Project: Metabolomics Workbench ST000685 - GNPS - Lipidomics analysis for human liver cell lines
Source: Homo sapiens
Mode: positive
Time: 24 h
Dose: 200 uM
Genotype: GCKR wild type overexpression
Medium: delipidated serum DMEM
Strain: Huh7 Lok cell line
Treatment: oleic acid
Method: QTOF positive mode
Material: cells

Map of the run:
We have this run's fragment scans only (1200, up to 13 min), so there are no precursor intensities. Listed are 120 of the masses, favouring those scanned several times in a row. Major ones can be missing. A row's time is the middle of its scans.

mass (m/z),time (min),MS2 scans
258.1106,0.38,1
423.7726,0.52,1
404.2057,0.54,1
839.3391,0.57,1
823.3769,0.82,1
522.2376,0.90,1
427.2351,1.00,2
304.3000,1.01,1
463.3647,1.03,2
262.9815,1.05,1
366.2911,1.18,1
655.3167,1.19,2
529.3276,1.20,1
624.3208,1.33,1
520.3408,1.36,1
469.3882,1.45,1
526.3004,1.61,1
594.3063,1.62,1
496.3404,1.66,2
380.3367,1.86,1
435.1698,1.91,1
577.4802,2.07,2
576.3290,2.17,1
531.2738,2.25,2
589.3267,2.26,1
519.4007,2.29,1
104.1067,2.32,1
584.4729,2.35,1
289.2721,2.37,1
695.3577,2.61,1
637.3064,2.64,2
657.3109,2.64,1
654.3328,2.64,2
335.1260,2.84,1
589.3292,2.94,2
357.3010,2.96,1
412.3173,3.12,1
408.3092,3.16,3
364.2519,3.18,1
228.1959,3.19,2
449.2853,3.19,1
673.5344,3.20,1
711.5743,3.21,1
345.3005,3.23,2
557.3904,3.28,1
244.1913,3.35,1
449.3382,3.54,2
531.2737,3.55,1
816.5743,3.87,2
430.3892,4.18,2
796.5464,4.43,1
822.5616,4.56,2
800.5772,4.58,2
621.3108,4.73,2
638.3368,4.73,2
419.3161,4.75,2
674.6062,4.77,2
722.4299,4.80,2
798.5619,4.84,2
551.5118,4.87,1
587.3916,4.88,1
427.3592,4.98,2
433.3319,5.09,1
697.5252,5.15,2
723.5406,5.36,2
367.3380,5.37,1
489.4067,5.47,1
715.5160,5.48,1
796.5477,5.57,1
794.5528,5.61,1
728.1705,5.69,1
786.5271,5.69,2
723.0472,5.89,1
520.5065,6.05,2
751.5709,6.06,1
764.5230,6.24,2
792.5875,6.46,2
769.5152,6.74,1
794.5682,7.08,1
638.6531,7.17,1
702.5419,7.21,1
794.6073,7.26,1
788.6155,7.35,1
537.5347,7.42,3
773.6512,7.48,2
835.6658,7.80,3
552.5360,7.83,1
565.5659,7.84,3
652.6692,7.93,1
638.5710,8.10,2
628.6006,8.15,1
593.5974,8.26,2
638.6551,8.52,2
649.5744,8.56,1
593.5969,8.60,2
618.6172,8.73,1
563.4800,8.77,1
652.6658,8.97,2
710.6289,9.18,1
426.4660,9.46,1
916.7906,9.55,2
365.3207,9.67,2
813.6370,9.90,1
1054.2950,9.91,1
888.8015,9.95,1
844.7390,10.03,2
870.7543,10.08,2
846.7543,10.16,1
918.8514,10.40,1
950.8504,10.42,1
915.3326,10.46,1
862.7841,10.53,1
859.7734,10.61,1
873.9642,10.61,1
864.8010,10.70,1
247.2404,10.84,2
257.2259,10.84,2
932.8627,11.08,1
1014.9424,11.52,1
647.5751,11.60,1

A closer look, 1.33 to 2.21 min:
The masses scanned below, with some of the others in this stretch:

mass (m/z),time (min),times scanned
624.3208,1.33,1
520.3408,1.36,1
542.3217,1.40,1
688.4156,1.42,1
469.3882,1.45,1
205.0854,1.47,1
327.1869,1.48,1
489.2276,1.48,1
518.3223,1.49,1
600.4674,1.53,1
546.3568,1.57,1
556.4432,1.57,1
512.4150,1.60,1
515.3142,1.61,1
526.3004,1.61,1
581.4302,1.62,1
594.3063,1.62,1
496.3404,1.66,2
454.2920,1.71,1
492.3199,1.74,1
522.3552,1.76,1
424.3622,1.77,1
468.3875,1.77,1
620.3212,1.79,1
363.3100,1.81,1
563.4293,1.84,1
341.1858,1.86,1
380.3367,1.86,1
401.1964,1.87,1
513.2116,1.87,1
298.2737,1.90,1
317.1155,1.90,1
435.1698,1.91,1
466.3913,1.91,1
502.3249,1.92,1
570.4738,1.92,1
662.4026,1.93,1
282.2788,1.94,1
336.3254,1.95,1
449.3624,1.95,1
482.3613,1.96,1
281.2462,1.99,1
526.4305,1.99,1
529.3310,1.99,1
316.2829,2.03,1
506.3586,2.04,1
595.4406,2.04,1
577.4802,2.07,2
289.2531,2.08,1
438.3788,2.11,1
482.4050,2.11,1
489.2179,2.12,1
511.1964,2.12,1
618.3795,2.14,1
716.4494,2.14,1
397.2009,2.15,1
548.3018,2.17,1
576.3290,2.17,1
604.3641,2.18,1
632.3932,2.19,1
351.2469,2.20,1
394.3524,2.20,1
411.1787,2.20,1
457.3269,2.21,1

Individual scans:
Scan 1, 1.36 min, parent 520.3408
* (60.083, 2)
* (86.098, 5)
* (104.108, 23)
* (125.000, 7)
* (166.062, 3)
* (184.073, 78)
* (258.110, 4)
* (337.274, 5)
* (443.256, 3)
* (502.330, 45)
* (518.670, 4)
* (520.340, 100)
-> Fragments are those of a lysophosphatidylcholine. Mass fits LPC 18:2, C26H50NO7P, as [M+H]+.
Annotated peaks: 520.340 = C26H51NO7P+ (precursor) | 502.330 = C26H49NO6P+ (loss of H2O) | 337.274 = C21H37O3+ (loss of C5H14NO4P) | 258.110 = C8H21NO6P+ | 184.073 = C5H15NO4P+ | 125.000 = C2H6O4P+

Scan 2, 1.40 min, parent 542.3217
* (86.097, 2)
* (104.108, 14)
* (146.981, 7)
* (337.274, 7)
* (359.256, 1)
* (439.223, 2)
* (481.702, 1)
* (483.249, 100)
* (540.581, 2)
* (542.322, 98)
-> Comes out with scan 1, and the two masses fit one molecule, C26H50NO7P, as [M+H]+ there and [M+Na]+ here. That would make the ion C26H50NNaO7P+.
Annotated peaks: 542.322 = C26H50NNaO7P+ (precursor) | 483.249 = C23H41NaO7P+ (loss of C3H9N) | 337.274 = C21H37O3+ | 146.981 = C2H5NaO4P+ | 104.108 = C5H14NO+

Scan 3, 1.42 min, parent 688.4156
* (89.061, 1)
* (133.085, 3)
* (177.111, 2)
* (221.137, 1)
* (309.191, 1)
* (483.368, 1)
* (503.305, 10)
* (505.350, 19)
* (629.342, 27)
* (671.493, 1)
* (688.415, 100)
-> A weak lead: PC 25:1;O2, C33H64NO10P, [M+Na]+. (p = 0.54).
Annotated peaks: 688.415 = C33H64NNaO10P+ (precursor) | 629.342 = C30H55NaO10P+ (loss of C3H9N) | 177.111 = C8H17O4+ | 133.085 = C6H13O3+

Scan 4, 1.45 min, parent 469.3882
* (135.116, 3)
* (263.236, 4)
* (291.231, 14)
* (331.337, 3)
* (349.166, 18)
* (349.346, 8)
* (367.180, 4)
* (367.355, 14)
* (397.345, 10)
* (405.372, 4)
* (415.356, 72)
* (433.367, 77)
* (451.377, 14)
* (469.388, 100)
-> Likely formula C28H52O5 ([M+H]+, ion C28H53O5+). (p = 0.87).
Annotated peaks: 469.388 = C28H53O5+ (precursor) | 451.377 = C28H51O4+ (loss of H2O) | 433.367 = C28H49O3+ (loss of 2 H2O) | 415.356 = C28H47O2+ (loss of 3 H2O) | 405.372 = C27H49O2+ (loss of CH2O2 + H2O) | 397.345 = C28H45O+ | 367.355 = C24H47O2+ (loss of C4H6O3) | 349.346 = C24H45O+ (loss of C4H8O4) | 331.337 = C24H43+ (loss of C4H10O5) | 263.236 = C18H31O+

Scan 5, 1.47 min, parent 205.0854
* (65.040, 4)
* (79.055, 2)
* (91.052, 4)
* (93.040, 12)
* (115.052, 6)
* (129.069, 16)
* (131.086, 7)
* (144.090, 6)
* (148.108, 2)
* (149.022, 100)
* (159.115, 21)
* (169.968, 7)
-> [M+H-H2O]+ of C12H14O4, probably Monobutyl phthalate, CCCCOC(=O)c1ccccc1C(=O)O. (p = 0.73). Likely class: Benzene and substituted derivatives. A better scan would help confirm this.
Annotated peaks: 149.022 = C8H5O3+ from *C(=O)c1ccccc1C(=O)O | 129.069 = C10H9+ (loss of C2H4O3)
Candidates for C12H14O4 [M+H-H2O]+, with the chance of each: Monobutyl phthalate, CCCCOC(=O)c1ccccc1C(=O)O, p=0.73 | something else, p=0.27

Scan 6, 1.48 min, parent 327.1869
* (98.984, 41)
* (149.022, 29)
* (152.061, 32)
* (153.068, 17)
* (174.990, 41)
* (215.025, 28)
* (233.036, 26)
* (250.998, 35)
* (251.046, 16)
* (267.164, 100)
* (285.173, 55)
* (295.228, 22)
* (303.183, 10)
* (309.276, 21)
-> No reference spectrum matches. Formula: undetermined.

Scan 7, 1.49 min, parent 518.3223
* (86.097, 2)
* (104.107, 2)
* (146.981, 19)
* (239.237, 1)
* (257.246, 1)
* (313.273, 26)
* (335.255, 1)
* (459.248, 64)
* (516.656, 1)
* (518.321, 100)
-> A weak lead: LPC 16:0, C24H50NO7P, [M+Na]+. (p = 0.64).
Annotated peaks: 518.321 = C24H50NNaO7P+ (precursor) | 459.248 = C21H41NaO7P+ (loss of C3H9N) | 313.273 = C19H37O3+ | 146.981 = C2H5NaO4P+

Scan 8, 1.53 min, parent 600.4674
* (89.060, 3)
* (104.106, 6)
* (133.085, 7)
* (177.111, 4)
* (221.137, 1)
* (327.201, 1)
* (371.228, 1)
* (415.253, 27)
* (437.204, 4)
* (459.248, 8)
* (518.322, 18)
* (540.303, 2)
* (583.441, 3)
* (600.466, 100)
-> Ion formula C30H66NO10+; adduct and structure open. (p = 1.00). Likely class: Organooxygen compounds.
Annotated peaks: 600.466 = C30H66NO10+ (precursor) | 583.441 = C30H63O10+ (loss of NH3) | 415.253 = C18H39O10+ (loss of C12H27N) | 371.228 = C16H35O9+ | 327.201 = C14H31O8+ | 221.137 = C10H21O5+ | 177.111 = C8H17O4+ | 133.085 = C6H13O3+ | 89.060 = C4H9O2+

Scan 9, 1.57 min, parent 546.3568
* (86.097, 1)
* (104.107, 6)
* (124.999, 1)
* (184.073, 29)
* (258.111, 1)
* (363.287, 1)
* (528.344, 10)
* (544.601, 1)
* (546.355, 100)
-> [M+H]+ of LPC 20:3, C28H52NO7P (rule-based lipid annotation). The chain is known only by its carbons and double bonds.
Annotated peaks: 546.355 = C28H53NO7P+ (precursor) | 528.344 = C28H51NO6P+ (loss of H2O) | 184.073 = C5H15NO4P+ | 124.999 = C2H6O4P+ | 104.107 = C5H14NO+

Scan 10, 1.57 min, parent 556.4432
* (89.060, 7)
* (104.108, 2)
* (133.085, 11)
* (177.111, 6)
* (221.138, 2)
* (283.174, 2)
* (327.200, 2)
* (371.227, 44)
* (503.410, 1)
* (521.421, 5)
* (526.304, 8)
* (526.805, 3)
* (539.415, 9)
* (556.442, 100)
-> [M+NH4]+ of C28H58O9; a weak lead is Octaethylene glycol monododecyl ether, CCCCCCCCCCCCOCCOCCOCCOCCOCCOCCOCCOCCO or something close to it. (p = 0.58). Likely class: Organooxygen compounds.
Annotated peaks: 556.442 = C28H62NO9+ (precursor) | 539.415 = C28H59O9+ (loss of NH3) | 371.227 = C16H35O9+ (loss of C12H27N) | 327.200 = C14H31O8+ | 283.174 = C12H27O7+ | 177.111 = C8H17O4+ | 133.085 = C6H13O3+ | 89.060 = C4H9O2+

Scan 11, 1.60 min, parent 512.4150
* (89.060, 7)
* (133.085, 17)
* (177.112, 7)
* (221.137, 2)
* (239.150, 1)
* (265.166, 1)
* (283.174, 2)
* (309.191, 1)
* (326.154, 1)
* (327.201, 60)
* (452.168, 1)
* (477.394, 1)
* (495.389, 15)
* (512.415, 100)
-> Likely formula C26H54O8 ([M+NH4]+, ion C26H58NO8+). (p = 0.97). Likely class: Organooxygen compounds.
Annotated peaks: 512.415 = C26H58NO8+ (precursor) | 495.389 = C26H55O8+ (loss of NH3) | 327.201 = C14H31O8+ (loss of C12H27N) | 177.112 = C8H17O4+ | 133.085 = C6H13O3+ | 89.060 = C4H9O2+
Candidates for C26H54O8 [M+NH4]+, with the chance of each: Dodecylheptaglycol, CCCCCCCCCCCCOCCOCCOCCOCCOCCOCCOCCO, p=0.18 | CCCCCCCCCCC(C)OCCOCCOCCOCCOCCOCCOCCO (in silico), p=0.07 | CCCCCCCC(CCCC)OCCOCCOCCOCCOCCOCCOCCO, p=0.06 | something else, p=0.69

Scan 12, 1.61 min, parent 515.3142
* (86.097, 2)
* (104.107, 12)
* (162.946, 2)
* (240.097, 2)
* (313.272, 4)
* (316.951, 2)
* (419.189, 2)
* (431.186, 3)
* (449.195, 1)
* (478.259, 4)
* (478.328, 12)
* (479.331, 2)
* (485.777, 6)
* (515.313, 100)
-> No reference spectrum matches. Formula: undetermined. Small ions: 104.107 C5H14NO+, 86.097 C5H12N+. Possible markers: 104.107 (choline).

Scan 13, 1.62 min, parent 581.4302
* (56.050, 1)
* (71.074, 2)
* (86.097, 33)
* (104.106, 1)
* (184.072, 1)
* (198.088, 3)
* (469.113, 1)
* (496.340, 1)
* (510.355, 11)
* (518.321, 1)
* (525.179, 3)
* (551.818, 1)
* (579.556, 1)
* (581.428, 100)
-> Likely formula C29H62N2O7P ([M]+, ion C29H62N2O7P+). (p = 0.75). Likely class: Glycerophospholipids.
Annotated peaks: 581.428 = C29H62N2O7P+ (precursor) | 510.355 = C25H53NO7P+ (loss of C4H9N) | 198.088 = C6H17NO4P+ | 86.097 = C5H12N+
Candidates for C29H62N2O7P [M]+, with the chance of each: CCCCCCCCCCCCCCCCCCNC(=O)OCC(COP(=O)(OC)OCC[N+](C)(C)C)OC (in silico), p=0.15 | something else, p=0.85

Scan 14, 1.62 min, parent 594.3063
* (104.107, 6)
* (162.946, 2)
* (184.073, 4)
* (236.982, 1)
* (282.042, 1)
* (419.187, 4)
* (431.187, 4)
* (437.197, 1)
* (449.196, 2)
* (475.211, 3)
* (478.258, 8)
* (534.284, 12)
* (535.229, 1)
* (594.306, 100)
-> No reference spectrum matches. Tentative formulas, best first: C29H49NNaO8S+, score 0.29. Neutral losses: C2H4O2 to 534.284. Small ions: 104.107 C5H14NO+. Possible markers: 104.107 (choline).

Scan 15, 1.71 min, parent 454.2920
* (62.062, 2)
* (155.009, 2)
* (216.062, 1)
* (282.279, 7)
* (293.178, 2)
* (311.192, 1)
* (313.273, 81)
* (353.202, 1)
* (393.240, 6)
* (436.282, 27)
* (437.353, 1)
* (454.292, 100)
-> Fragments are those of a lysophosphatidylethanolamine. Mass fits LPE 16:0, C21H44NO7P, as [M+H]+.
Annotated peaks: 454.292 = C21H45NO7P+ (precursor) | 436.282 = C21H43NO6P+ (loss of H2O) | 393.240 = C19H38O6P+ (loss of C2H7NO) | 313.273 = C19H37O3+ (loss of C2H8NO4P) | 282.279 = C18H36NO+ (loss of C3H9O6P)

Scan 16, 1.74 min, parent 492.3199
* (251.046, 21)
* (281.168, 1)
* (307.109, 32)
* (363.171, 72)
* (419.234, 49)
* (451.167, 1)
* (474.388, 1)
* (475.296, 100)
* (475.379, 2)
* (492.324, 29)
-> Likely formula C28H43O4P ([M+NH4]+, ion C28H47NO4P+). (p = 0.94). Likely class: Organic phosphoric acids and derivatives.
Annotated peaks: 492.324 = C28H47NO4P+ (precursor) | 475.296 = C28H44O4P+ (loss of NH3) | 419.234 = C24H36O4P+ (loss of C4H11N) | 363.171 = C20H28O4P+ (loss of C8H19N) | 307.109 = C16H20O4P+ (loss of C12H27N) | 251.046 = C12H12O4P+
Candidates for C28H43O4P [M+NH4]+, with the chance of each: bis(2,4-ditert-butylphenyl) hydrogen phosphate, CC(C)(C)c1ccc(OP(=O)(O)Oc2ccc(C(C)(C)C)cc2C(C)(C)C)c(C(C)(C)C)c1, p=0.51 | something else, p=0.49

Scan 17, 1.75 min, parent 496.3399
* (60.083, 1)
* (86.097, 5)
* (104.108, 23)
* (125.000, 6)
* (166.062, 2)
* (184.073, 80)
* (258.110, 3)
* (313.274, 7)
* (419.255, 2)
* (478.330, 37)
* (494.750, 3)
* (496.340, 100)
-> lysophosphatidylcholine; LPC 16:0; C24H50NO7P; [M+H]+. Branching and the place of the chain on the backbone are not determined.
Annotated peaks: 496.340 = C24H51NO7P+ (precursor) | 478.330 = C24H49NO6P+ (loss of H2O) | 313.274 = C19H37O3+ (loss of C5H14NO4P) | 184.073 = C5H15NO4P+ | 125.000 = C2H6O4P+ | 104.108 = C5H14NO+

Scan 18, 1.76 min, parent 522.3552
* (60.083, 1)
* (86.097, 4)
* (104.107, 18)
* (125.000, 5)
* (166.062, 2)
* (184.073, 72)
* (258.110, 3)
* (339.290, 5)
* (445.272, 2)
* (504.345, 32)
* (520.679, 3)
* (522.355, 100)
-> Level 3: LPC 18:1 | C26H52NO7P | [M+H]+. Double-bond position and branching are not determined.
Annotated peaks: 522.355 = C26H53NO7P+ (precursor) | 504.345 = C26H51NO6P+ (loss of H2O) | 339.290 = C21H39O3+ (loss of C5H14NO4P) | 184.073 = C5H15NO4P+ | 125.000 = C2H6O4P+ | 104.107 = C5H14NO+ | 86.097 = C5H12N+

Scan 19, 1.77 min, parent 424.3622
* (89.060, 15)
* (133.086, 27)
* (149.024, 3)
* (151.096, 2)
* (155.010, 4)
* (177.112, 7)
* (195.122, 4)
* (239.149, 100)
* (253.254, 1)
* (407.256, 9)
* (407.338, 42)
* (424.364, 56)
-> [M+NH4]+ of C22H46O6; probably Laureth-5, CCCCCCCCCCCCOCCOCCOCCOCCOCCO or a near isomer. (p = 0.78). Likely class: Organooxygen compounds.
Annotated peaks: 424.364 = C22H50NO6+ (precursor) | 239.149 = C10H23O6+ (loss of C12H27N)

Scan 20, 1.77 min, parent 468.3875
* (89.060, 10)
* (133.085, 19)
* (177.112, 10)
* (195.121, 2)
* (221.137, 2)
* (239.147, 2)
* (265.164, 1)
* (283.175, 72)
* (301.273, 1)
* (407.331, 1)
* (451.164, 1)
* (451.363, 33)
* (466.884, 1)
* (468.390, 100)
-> Likely formula C24H50O7 ([M+NH4]+, ion C24H54NO7+). (p = 0.98). Likely class: Organooxygen compounds.
Annotated peaks: 468.390 = C24H54NO7+ (precursor) | 451.363 = C24H51O7+ (loss of NH3) | 283.175 = C12H27O7+ (loss of C12H27N)
Candidates for C24H50O7 [M+NH4]+, with the chance of each: Hexaethylene glycol monododecyl ether, CCCCCCCCCCCCOCCOCCOCCOCCOCCOCCO, p=0.45 | CCCCCCCCCCC(C)OCCOCCOCCOCCOCCOCCO (in silico), p=0.04 | CCCCCCCC(CCCC)OCCOCCOCCOCCOCCOCCO, p=0.03 | something else, p=0.48

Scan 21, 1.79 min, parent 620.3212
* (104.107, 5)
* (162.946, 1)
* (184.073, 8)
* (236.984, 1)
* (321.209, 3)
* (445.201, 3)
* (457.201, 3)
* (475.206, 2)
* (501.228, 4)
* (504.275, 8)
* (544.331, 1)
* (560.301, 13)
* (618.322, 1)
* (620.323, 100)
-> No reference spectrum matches. Formula: undetermined. Neutral losses: C2H4O2 to 560.301. Small ions: 104.107 C5H14NO+. Possible markers: 104.107 (choline).

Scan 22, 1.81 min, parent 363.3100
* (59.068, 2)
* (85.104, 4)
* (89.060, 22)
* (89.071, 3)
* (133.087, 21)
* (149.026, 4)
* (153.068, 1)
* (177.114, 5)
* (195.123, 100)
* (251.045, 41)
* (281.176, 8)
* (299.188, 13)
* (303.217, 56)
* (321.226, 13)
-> Likely formula C20H42O5 ([M+H]+, ion C20H43O5+). (p = 0.93). Likely class: Organooxygen compounds.
Annotated peaks: 195.123 = C8H19O5+ (loss of C12H24)
Candidates for C20H42O5 [M+H]+, with the chance of each: 3,6,9,12-Tetraoxatetracosan-1-ol, CCCCCCCCCCCCOCCOCCOCCOCCO, p=0.49 | something else, p=0.51

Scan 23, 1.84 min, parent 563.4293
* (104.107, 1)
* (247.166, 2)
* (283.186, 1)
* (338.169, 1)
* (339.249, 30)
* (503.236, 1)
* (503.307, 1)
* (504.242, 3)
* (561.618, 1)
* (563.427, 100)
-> Best ion formula, uncertain: C32H60NaO6+. (p = 0.69).
Annotated peaks: 563.427 = C32H60NaO6+ (precursor) | 339.249 = C18H36NaO4+ | 247.166 = C14H24NaO2+

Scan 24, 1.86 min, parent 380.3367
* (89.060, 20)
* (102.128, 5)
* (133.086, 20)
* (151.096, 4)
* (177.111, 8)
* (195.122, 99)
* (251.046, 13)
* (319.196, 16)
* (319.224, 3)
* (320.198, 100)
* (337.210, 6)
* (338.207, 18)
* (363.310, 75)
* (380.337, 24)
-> Appears at about the same time as scan 22, and together they fit one molecule, C20H42O5, as [M+H]+ there and [M+NH4]+ here. That would make the ion C20H46NO5+.
Annotated peaks: 380.337 = C20H46NO5+ (precursor) | 363.310 = C20H43O5+ (loss of NH3) | 195.122 = C8H19O5+ (loss of C12H27N)

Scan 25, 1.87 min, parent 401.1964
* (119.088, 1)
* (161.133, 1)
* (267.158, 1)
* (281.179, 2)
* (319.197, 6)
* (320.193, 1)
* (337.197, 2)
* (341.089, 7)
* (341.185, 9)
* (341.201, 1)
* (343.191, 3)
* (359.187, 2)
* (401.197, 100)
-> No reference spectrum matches. Formula: undetermined. Neutral losses: C2H2O to 359.187. Small ions: 161.133 C12H17+.

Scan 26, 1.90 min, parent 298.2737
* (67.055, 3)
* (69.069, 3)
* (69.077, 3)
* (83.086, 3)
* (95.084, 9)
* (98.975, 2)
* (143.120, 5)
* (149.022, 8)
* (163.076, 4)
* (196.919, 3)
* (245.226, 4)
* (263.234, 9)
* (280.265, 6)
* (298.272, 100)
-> Ion formula C18H36NO2+; adduct and structure open.

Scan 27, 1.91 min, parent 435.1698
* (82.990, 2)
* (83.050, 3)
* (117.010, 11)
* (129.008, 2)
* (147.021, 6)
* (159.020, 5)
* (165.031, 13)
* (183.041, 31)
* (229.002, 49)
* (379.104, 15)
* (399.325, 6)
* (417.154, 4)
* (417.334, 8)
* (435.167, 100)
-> Likely formula C19H32O7P2 ([M+H]+, ion C19H33O7P2+). (p = 0.79).
Annotated peaks: 435.167 = C19H33O7P2+ (precursor) | 379.104 = C15H25O7P2+ (loss of C4H8) | 229.002 = C5H11O6P2+ | 165.031 = C5H10O4P+ | 159.020 = C6H8O3P+ | 147.021 = C5H8O3P+ | 83.050 = C5H7O+ | 82.990 = H4O3P+
Candidates for C19H32O7P2 [M+H]+, with the chance of each: CC(C)(C)c1ccc(OP2OCC(CO)(COP(O)O)CO2)c(C(C)(C)C)c1 (in silico), p=0.18 | something else, p=0.82

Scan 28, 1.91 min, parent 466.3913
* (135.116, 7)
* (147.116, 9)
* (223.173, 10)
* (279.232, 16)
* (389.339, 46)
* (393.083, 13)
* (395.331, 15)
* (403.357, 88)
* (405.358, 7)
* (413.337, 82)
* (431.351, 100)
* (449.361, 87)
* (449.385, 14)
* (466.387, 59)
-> A weak lead: FA 28:4;O2, C28H48O4, [M+NH4]+. (p = 0.57).
Annotated peaks: 466.387 = C28H52NO4+ (precursor) | 449.385 = C28H51NO3+• | 449.361 = C28H49O4+ (loss of NH3) | 431.351 = C28H47O3+ (loss of H2O + NH3) | 403.357 = C27H47O2+ (loss of CH5NO2) | 395.331 = C28H43O+ | 389.339 = C26H45O2+ (loss of C2H7NO2) | 279.232 = C18H31O2+ (loss of C10H21NO2) | 147.116 = C11H15+ | 135.116 = C10H15+

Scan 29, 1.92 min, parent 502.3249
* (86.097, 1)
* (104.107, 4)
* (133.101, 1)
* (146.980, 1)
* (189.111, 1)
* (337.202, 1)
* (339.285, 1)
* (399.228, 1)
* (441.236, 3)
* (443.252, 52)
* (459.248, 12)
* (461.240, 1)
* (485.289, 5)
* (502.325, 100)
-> Probably LPC O-16:1, C24H50NO6P, as [M+Na]+. (p = 0.83).
Annotated peaks: 502.325 = C24H50NNaO6P+ (precursor) | 443.252 = C21H41NaO6P+ (loss of C3H9N) | 104.107 = C5H14NO+

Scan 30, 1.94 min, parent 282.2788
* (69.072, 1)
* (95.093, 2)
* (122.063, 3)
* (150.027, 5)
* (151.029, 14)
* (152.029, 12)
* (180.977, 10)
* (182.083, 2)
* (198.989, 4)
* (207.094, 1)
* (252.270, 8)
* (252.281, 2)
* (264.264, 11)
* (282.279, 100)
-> Best ion formula, uncertain: C18H36NO+.

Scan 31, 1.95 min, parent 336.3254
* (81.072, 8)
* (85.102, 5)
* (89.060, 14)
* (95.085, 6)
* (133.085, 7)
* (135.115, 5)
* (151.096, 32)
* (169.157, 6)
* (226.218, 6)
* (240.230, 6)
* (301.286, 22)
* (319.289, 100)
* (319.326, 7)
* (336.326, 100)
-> Best ion formula, uncertain: C22H42NO+. A better scan would help confirm this.

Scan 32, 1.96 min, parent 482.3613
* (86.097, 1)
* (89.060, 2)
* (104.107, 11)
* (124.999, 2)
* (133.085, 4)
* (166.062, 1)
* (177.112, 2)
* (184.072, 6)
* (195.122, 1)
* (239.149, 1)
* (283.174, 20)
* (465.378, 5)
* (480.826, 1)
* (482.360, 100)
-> Best ion formula, uncertain: C24H53NO6P+.

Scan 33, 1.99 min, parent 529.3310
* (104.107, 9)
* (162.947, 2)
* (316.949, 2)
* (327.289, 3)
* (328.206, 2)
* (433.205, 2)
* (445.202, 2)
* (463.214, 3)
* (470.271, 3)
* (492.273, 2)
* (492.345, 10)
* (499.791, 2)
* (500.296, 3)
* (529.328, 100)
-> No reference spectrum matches. Formula: undetermined. Small ions: 104.107 C5H14NO+. Possible markers: 104.107 (choline).

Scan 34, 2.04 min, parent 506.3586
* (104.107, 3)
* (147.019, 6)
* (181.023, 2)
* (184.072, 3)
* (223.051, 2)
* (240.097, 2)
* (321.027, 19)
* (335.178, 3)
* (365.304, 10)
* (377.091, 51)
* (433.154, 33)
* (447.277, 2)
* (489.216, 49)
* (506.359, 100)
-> Best ion formula, uncertain: C26H53NO6P+. Much of the strong signal is not assigned to this ion.

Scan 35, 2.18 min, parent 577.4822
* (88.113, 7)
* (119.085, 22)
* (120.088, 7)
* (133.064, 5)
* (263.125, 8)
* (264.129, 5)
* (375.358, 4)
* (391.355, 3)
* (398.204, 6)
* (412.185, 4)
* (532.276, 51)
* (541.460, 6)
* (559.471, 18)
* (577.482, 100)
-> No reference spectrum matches. Formula: undetermined. Neutral losses: H2O to 559.471, 2 H2O to 541.460. Small ions: 119.085 C9H11+, 88.113 C5H14N+.

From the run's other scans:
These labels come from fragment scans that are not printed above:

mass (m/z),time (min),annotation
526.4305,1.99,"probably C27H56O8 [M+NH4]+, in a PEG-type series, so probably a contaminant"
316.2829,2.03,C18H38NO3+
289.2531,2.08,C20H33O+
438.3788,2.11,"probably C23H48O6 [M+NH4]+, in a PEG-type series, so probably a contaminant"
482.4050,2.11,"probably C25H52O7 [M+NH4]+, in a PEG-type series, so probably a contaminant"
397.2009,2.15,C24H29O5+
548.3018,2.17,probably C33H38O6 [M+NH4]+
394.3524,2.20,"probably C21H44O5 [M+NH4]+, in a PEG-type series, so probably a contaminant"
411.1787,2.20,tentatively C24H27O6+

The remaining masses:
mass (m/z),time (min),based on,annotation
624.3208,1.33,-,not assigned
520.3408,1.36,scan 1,"LPC 18:2, C26H50NO7P [M+H]+"
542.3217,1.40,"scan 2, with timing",probably [M+Na]+ of the molecule that gives 520.3408 (LPC 18:2)
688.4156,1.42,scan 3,"tentatively PC 25:1;O2, C33H64NO10P [M+Na]+"
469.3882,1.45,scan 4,probably C28H52O5 [M+H]+
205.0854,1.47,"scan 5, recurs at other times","likely Monobutyl phthalate, C12H14O4 [M+H-H2O]+, usually a lab contaminant (perhaps background, or a peak's tail)"
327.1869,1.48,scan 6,not assigned
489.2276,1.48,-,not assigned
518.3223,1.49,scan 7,"tentatively LPC 16:0, C24H50NO7P [M+Na]+"
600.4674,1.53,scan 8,"C30H66NO10+, in a PEG-type series, so probably a contaminant"
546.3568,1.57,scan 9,"LPC 20:3, C28H52NO7P [M+H]+"
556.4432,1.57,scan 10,"tentatively Octaethylene glycol monododecyl ether or an isomer, C28H58O9 [M+NH4]+, usually a lab contaminant"
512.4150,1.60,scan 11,"probably C26H54O8 [M+NH4]+, in a PEG-type series, so probably a contaminant"
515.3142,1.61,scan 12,not assigned
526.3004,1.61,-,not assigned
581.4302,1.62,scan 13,probably C29H62N2O7P [M]+
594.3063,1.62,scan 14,not assigned
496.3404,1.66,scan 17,"LPC 16:0, C24H50NO7P [M+H]+"
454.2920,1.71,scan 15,"LPE 16:0, C21H44NO7P [M+H]+"
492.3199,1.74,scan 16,probably C28H43O4P [M+NH4]+
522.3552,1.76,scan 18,"LPC 18:1, C26H52NO7P [M+H]+"
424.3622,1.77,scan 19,"likely Laureth-5 or an isomer, C22H46O6 [M+NH4]+, usually a lab contaminant"
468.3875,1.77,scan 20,"probably C24H50O7 [M+NH4]+, in a PEG-type series, so probably a contaminant"
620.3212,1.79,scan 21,not assigned
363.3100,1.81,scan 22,probably C20H42O5 [M+H]+
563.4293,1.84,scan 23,tentatively C32H60NaO6+
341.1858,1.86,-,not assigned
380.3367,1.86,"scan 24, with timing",probably [M+NH4]+ of the molecule that gives 363.3100 (C20H42O5)
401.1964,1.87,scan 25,not assigned
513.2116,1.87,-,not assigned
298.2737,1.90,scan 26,probably C18H36NO2+
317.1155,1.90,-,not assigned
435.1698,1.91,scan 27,probably C19H32O7P2 [M+H]+
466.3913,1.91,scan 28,"tentatively FA 28:4;O2, C28H48O4 [M+NH4]+"
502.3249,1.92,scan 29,"likely LPC O-16:1, C24H50NO6P [M+Na]+"
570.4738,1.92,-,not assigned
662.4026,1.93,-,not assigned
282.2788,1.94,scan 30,tentatively C18H36NO+
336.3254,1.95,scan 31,tentatively C22H42NO+
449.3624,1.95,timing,probably [M+H]+ of the molecule that gives 466.3913 (tentatively FA 28:4;O2)
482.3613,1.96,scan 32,tentatively C24H53NO6P+
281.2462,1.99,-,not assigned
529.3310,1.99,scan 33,not assigned
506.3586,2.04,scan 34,tentatively C26H53NO6P+ (the spectrum may be mixed)
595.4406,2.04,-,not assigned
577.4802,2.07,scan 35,not assigned
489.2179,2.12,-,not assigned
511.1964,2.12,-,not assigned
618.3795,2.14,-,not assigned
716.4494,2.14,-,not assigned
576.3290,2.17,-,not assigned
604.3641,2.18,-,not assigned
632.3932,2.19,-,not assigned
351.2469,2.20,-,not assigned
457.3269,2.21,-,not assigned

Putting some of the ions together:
- At 1.36 min, 2 masses probably come from one molecule, LPC 18:2 (C26H50NO7P): 520.3408 [M+H]+ and 542.3217 [M+Na]+.
- At 1.81 min, 2 masses probably come from one molecule, C20H42O5: 363.3100 [M+H]+ and 380.3367 [M+NH4]+.
- At 1.91 min, 2 masses probably come from one molecule, tentatively FA 28:4;O2 (C28H48O4): 466.3913 [M+NH4]+ and 449.3624 [M+H]+.